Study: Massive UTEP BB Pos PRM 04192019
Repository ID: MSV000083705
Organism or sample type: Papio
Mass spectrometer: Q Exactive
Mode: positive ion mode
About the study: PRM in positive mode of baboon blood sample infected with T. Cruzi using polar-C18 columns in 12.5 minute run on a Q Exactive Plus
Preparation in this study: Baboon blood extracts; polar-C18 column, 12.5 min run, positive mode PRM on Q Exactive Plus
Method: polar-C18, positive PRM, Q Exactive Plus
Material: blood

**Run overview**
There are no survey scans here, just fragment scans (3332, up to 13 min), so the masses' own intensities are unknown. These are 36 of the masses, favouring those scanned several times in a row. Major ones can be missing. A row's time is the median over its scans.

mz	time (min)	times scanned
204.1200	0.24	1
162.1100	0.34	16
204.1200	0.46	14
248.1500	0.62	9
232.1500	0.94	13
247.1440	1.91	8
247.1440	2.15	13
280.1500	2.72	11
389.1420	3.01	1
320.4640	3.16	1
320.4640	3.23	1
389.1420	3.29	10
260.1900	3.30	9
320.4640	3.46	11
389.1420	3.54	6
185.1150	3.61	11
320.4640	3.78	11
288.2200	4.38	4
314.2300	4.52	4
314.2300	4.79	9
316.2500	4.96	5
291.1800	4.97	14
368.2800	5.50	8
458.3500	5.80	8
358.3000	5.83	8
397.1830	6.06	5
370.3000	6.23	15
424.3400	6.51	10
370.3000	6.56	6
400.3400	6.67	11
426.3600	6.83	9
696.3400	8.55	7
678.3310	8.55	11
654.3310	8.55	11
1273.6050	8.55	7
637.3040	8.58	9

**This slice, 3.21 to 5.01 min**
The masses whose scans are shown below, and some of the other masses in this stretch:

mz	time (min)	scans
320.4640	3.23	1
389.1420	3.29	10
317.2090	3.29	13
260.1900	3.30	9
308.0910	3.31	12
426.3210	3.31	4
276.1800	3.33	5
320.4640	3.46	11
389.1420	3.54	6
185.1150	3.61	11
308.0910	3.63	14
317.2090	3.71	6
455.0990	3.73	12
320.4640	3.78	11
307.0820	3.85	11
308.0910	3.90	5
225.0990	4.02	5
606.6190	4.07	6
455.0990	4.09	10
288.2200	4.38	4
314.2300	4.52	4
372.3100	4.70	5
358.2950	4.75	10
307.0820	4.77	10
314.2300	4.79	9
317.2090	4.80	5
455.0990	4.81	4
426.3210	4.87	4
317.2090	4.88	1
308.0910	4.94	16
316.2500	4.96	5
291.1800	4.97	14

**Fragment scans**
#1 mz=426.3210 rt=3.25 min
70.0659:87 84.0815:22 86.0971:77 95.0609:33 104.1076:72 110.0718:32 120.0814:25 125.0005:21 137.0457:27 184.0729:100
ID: By mass alone: 120.0814 C8H10N+, 104.1076 C5H14NO+, 95.0609 C5H7N2+, 86.0971 C5H12N+, 84.0815 C5H10N+, 70.0659 C4H8N+. Possible markers: 120.0814 (phenylalanine immonium), 104.1076 (choline), 84.0815 (lysine or pipecolate immonium).

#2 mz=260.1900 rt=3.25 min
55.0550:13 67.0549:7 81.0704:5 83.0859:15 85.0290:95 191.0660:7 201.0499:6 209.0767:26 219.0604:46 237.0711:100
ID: By mass alone: 83.0859 C6H11+, 81.0704 C6H9+, 67.0549 C5H7+, 55.0550 C4H7+.

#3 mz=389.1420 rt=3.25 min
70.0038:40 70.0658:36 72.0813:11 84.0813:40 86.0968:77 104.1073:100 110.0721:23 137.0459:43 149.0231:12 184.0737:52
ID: By mass alone: 104.1073 C5H14NO+, 86.0968 C5H12N+, 84.0813 C5H10N+, 72.0813 C4H10N+, 70.0658 C4H8N+. Possible markers: 104.1073 (choline), 84.0813 (lysine or pipecolate immonium), 70.0658 (proline immonium).

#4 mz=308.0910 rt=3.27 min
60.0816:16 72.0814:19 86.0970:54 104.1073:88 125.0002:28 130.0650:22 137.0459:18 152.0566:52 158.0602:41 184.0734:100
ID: By mass alone: 104.1073 C5H14NO+, 86.0970 C5H12N+, 72.0814 C4H10N+, 60.0816 C3H10N+. Possible markers: 104.1073 (choline).

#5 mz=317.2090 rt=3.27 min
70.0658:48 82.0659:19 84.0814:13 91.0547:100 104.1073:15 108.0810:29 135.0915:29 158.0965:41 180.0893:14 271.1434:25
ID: By mass alone: 108.0810 C7H10N+, 104.1073 C5H14NO+, 91.0547 C7H7+, 84.0814 C5H10N+, 82.0659 C5H8N+, 70.0658 C4H8N+. Possible markers: 91.0547 (benzyl or tropylium), 70.0658 (proline immonium).

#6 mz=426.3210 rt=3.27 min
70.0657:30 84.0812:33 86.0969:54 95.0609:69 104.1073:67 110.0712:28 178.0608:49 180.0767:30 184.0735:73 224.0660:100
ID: By mass alone: 104.1073 C5H14NO+, 95.0609 C5H7N2+, 86.0969 C5H12N+, 84.0812 C5H10N+, 70.0657 C4H8N+. Possible markers: 104.1073 (choline), 84.0812 (lysine or pipecolate immonium), 70.0657 (proline immonium).

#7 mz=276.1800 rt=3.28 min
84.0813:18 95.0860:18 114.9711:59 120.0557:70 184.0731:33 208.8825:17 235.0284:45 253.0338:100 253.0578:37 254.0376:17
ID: By mass alone: 95.0860 C7H11+, 84.0813 C5H10N+. Possible markers: 84.0813 (lysine or pipecolate immonium).

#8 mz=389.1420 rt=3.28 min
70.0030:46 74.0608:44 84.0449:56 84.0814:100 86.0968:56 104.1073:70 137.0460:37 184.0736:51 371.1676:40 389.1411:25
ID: By mass alone: 104.1073 C5H14NO+, 86.0968 C5H12N+, 84.0814 C5H10N+, 84.0449 C4H6NO+, 74.0608 C3H8NO+. Possible markers: 104.1073 (choline), 84.0814 (lysine or pipecolate immonium), 84.0449 (glutamate or glutamine fragment).

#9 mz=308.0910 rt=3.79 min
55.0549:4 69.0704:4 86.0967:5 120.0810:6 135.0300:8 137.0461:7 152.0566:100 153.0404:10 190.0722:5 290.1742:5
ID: Tentative formulas, best first: C10H18N3O6S+ 0.15. By mass alone: 120.0810 C8H10N+.

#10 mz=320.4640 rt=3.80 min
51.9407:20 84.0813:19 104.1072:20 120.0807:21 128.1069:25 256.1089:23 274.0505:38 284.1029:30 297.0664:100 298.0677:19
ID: By mass alone: 104.1072 C5H14NO+, 84.0813 C5H10N+. Possible markers: 104.1072 (choline), 84.0813 (lysine or pipecolate immonium).

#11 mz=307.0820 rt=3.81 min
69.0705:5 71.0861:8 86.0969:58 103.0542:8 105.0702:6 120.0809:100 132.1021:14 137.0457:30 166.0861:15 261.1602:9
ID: By mass alone: 120.0809 C8H10N+, 105.0702 C8H9+, 86.0969 C5H12N+, 71.0861 C5H11+, 69.0705 C5H9+. Possible markers: 120.0809 (phenylalanine immonium).

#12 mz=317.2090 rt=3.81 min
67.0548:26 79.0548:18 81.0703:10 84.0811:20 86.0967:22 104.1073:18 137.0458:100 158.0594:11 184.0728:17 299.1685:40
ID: By mass alone: 104.1073 C5H14NO+, 86.0967 C5H12N+, 84.0811 C5H10N+, 81.0703 C6H9+, 79.0548 C6H7+, 67.0548 C5H7+. Possible markers: 104.1073 (choline), 84.0811 (lysine or pipecolate immonium).

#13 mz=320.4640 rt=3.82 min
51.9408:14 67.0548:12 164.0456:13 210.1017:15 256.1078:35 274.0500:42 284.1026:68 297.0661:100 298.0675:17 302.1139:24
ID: By mass alone: 67.0548 C5H7+.

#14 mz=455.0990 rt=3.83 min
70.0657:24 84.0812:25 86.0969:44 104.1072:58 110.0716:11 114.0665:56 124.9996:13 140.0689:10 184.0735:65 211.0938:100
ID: By mass alone: 104.1072 C5H14NO+, 86.0969 C5H12N+, 84.0812 C5H10N+, 70.0657 C4H8N+. Possible markers: 104.1072 (choline), 84.0812 (lysine or pipecolate immonium), 70.0657 (proline immonium).

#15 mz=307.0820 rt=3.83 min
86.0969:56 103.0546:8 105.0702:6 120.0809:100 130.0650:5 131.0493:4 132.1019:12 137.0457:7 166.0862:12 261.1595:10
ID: By mass alone: 120.0809 C8H10N+, 105.0702 C8H9+, 103.0546 C8H7+, 86.0969 C5H12N+. Possible markers: 120.0809 (phenylalanine immonium), 86.0969 (leucine or isoleucine immonium).

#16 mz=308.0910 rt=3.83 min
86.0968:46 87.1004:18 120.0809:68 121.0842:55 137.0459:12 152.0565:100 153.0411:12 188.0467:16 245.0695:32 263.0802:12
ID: Tentative formulas, best first: C10H18N3O6S+ 0.12. By mass alone: 120.0809 C8H10N+, 86.0968 C5H12N+. Possible markers: 120.0809 (phenylalanine immonium).

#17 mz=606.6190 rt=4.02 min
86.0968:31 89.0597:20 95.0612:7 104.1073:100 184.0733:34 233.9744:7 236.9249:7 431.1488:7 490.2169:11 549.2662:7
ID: By mass alone: 104.1073 C5H14NO+, 95.0612 C5H7N2+, 89.0597 C4H9O2+, 86.0968 C5H12N+. Possible markers: 104.1073 (choline), 89.0597 (polyethylene glycol unit).

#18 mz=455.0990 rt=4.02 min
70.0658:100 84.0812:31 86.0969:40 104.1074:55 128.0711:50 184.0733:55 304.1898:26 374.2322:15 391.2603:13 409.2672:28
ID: By mass alone: 104.1074 C5H14NO+, 86.0969 C5H12N+, 84.0812 C5H10N+, 70.0658 C4H8N+. Possible markers: 104.1074 (choline), 84.0812 (lysine or pipecolate immonium), 70.0658 (proline immonium).

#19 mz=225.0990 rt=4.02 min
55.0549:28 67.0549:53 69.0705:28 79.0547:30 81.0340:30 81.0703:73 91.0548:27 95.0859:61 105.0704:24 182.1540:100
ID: By mass alone: 105.0704 C8H9+, 95.0859 C7H11+, 91.0548 C7H7+, 81.0703 C6H9+, 79.0547 C6H7+, 69.0705 C5H9+, 67.0549 C5H7+, 55.0549 C4H7+. Possible markers: 91.0548 (benzyl or tropylium).

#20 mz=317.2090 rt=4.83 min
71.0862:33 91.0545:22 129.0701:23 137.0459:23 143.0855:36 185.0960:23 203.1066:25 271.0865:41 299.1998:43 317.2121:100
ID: Neutral losses: H2O to 299.1998. By mass alone: 129.0701 C10H9+, 91.0545 C7H7+, 71.0862 C5H11+. Possible markers: 91.0545 (benzyl or tropylium).

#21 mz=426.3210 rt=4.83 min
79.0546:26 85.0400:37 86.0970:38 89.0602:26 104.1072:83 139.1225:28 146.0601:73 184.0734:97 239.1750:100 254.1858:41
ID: By mass alone: 104.1072 C5H14NO+, 89.0602 C4H9O2+, 86.0970 C5H12N+, 85.0400 C3H5N2O+, 79.0546 C6H7+. Possible markers: 104.1072 (choline), 89.0602 (polyethylene glycol unit).

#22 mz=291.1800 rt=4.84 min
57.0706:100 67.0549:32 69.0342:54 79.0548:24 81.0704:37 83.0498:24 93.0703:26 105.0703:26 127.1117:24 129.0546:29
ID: Likely formula C14H26O6 ([M+H]+, ion C14H27O6+).
Peaks: m/z 129.0546 C6H9O3+ (C8H18O3 lost) | m/z 127.1117 C8H15O+ (C6H12O5 lost) | m/z 105.0703 C8H9+ | m/z 93.0703 C7H9+ | m/z 83.0498 C5H7O+ | m/z 81.0704 C6H9+ | m/z 79.0548 C6H7+ | m/z 69.0342 C4H5O+ | m/z 67.0549 C5H7+ | m/z 57.0706 C4H9+

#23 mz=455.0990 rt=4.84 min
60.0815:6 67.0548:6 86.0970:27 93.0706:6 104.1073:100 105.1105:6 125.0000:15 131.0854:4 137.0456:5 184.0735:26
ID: By mass alone: 104.1073 C5H14NO+, 93.0706 C7H9+, 86.0970 C5H12N+, 67.0548 C5H7+, 60.0815 C3H10N+. Possible markers: 104.1073 (choline).

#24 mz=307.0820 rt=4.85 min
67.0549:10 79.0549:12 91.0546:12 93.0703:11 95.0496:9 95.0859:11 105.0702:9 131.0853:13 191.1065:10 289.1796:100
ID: By mass alone: 105.0702 C8H9+, 95.0859 C7H11+, 93.0703 C7H9+, 91.0546 C7H7+, 79.0549 C6H7+, 67.0549 C5H7+.

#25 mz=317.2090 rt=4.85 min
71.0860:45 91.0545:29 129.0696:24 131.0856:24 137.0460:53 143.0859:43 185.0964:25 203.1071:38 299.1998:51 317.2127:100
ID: Neutral losses: H2O to 299.1998. By mass alone: 143.0859 C11H11+, 91.0545 C7H7+, 71.0860 C5H11+. Possible markers: 91.0545 (benzyl or tropylium).

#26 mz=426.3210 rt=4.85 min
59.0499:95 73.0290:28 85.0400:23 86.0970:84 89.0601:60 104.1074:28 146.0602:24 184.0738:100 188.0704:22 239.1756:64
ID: By mass alone: 104.1074 C5H14NO+, 89.0601 C4H9O2+, 86.0970 C5H12N+, 85.0400 C3H5N2O+, 73.0290 C3H5O2+, 59.0499 C3H7O+. Possible markers: 104.1074 (choline), 89.0601 (polyethylene glycol unit).

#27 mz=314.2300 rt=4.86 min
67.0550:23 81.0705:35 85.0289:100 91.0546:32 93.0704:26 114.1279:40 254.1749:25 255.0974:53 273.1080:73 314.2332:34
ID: Tentative composition C17H32NO4+.
Peaks: m/z 314.2332 precursor | m/z 254.1749 C14H24NO3+ (C3H8O lost) | m/z 114.1279 C7H16N+ | m/z 93.0704 C7H9+ | m/z 91.0546 C7H7+ | m/z 85.0289 C4H5O2+ | m/z 81.0705 C6H9+ | m/z 67.0550 C5H7+

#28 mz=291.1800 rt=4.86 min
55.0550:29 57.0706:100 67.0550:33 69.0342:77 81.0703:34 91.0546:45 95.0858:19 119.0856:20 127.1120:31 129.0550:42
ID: Likely formula C14H26O6 ([M+H]+, ion C14H27O6+).
Peaks: m/z 129.0550 C6H9O3+ (C8H18O3 lost) | m/z 127.1120 C8H15O+ (C6H12O5 lost) | m/z 119.0856 C9H11+ | m/z 95.0858 C7H11+ (C7H16O6 lost) | m/z 91.0546 C7H7+ | m/z 81.0703 C6H9+ | m/z 69.0342 C4H5O+ | m/z 67.0550 C5H7+ | m/z 57.0706 C4H9+ | m/z 55.0550 C4H7+

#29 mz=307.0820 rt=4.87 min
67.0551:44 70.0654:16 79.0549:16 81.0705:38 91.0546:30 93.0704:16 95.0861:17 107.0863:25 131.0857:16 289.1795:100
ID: Tentative composition C16H11N4O3+. The call may need more than this one scan.

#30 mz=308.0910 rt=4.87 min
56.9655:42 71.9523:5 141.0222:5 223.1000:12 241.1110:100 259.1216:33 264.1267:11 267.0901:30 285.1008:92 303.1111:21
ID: Likely metal adduct ion.

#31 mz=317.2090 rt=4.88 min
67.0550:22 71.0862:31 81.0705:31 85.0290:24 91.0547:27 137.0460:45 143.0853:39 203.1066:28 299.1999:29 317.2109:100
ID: Neutral losses: H2O to 299.1999. By mass alone: 91.0547 C7H7+, 85.0290 C4H5O2+, 81.0705 C6H9+, 71.0862 C5H11+, 67.0550 C5H7+. Possible markers: 91.0547 (benzyl or tropylium).

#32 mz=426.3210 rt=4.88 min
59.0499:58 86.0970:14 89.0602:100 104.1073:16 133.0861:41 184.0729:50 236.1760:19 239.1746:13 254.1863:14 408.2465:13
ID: By mass alone: 104.1073 C5H14NO+, 89.0602 C4H9O2+, 86.0970 C5H12N+, 59.0499 C3H7O+. Possible markers: 104.1073 (choline), 89.0602 (polyethylene glycol unit).

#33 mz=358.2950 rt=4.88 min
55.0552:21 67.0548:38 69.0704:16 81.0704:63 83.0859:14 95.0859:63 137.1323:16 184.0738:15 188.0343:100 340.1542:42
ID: Tentative composition C20H40NO4+. A better scan would help confirm this.
Peaks: m/z 137.1323 C10H17+ | m/z 95.0859 C7H11+ | m/z 83.0859 C6H11+ | m/z 81.0704 C6H9+ | m/z 69.0704 C5H9+ | m/z 67.0548 C5H7+ | m/z 55.0552 C4H7+

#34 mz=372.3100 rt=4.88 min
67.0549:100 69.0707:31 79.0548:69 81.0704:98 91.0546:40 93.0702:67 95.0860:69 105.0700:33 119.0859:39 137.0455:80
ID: The ion is C21H42NO4+. A better scan would help confirm this.
Peaks: m/z 119.0859 C9H11+ | m/z 105.0700 C8H9+ | m/z 95.0860 C7H11+ | m/z 93.0702 C7H9+ | m/z 91.0546 C7H7+ | m/z 81.0704 C6H9+ | m/z 79.0548 C6H7+ | m/z 69.0707 C5H9+ | m/z 67.0549 C5H7+

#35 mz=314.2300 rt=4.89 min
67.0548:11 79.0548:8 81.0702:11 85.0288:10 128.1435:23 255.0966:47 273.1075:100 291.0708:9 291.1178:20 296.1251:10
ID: Tentative composition C17H32NO4+. A better scan would help confirm this. Some main peaks are unassigned, so the spectrum may be mixed.

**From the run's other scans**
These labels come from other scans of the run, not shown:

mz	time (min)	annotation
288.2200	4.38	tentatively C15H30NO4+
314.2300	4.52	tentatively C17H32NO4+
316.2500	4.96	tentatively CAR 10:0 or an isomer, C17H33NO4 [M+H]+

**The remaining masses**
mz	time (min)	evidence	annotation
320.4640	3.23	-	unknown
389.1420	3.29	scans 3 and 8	unknown
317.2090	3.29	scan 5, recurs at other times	unknown (perhaps background, or a peak's tail)
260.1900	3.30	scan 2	unknown
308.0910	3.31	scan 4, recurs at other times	unknown (perhaps background, or a peak's tail)
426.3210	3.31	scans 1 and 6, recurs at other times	unknown (perhaps background, or a peak's tail)
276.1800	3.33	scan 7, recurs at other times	unknown (perhaps background, or a peak's tail)
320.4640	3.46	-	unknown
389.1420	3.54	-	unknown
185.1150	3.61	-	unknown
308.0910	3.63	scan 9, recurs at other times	unknown (perhaps background, or a peak's tail)
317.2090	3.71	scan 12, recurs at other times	unknown (perhaps background, or a peak's tail)
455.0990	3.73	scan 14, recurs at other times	unknown (perhaps background, or a peak's tail)
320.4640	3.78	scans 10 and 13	unknown
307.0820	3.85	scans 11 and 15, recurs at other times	unknown (perhaps background, or a peak's tail)
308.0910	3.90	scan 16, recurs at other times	unknown (perhaps background, or a peak's tail)
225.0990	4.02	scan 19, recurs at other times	unknown (perhaps background, or a peak's tail)
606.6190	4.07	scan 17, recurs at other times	unknown (perhaps background, or a peak's tail)
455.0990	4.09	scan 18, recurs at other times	unknown (perhaps background, or a peak's tail)
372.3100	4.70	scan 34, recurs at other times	probably C21H42NO4+ (perhaps background, or a peak's tail)
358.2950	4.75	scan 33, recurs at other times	tentatively C20H40NO4+ (perhaps background, or a peak's tail)
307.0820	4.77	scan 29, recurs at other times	tentatively C16H11N4O3+ (perhaps background, or a peak's tail)
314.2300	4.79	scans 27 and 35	tentatively C17H32NO4+
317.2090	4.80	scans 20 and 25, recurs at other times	unknown (perhaps background, or a peak's tail)
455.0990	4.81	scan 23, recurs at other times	unknown (perhaps background, or a peak's tail)
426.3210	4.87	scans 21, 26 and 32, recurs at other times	unknown (perhaps background, or a peak's tail)
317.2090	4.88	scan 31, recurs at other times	unknown (perhaps background, or a peak's tail)
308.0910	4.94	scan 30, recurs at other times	probably a metal adduct ion (perhaps background, or a peak's tail)
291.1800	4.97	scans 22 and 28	probably C14H26O6 [M+H]+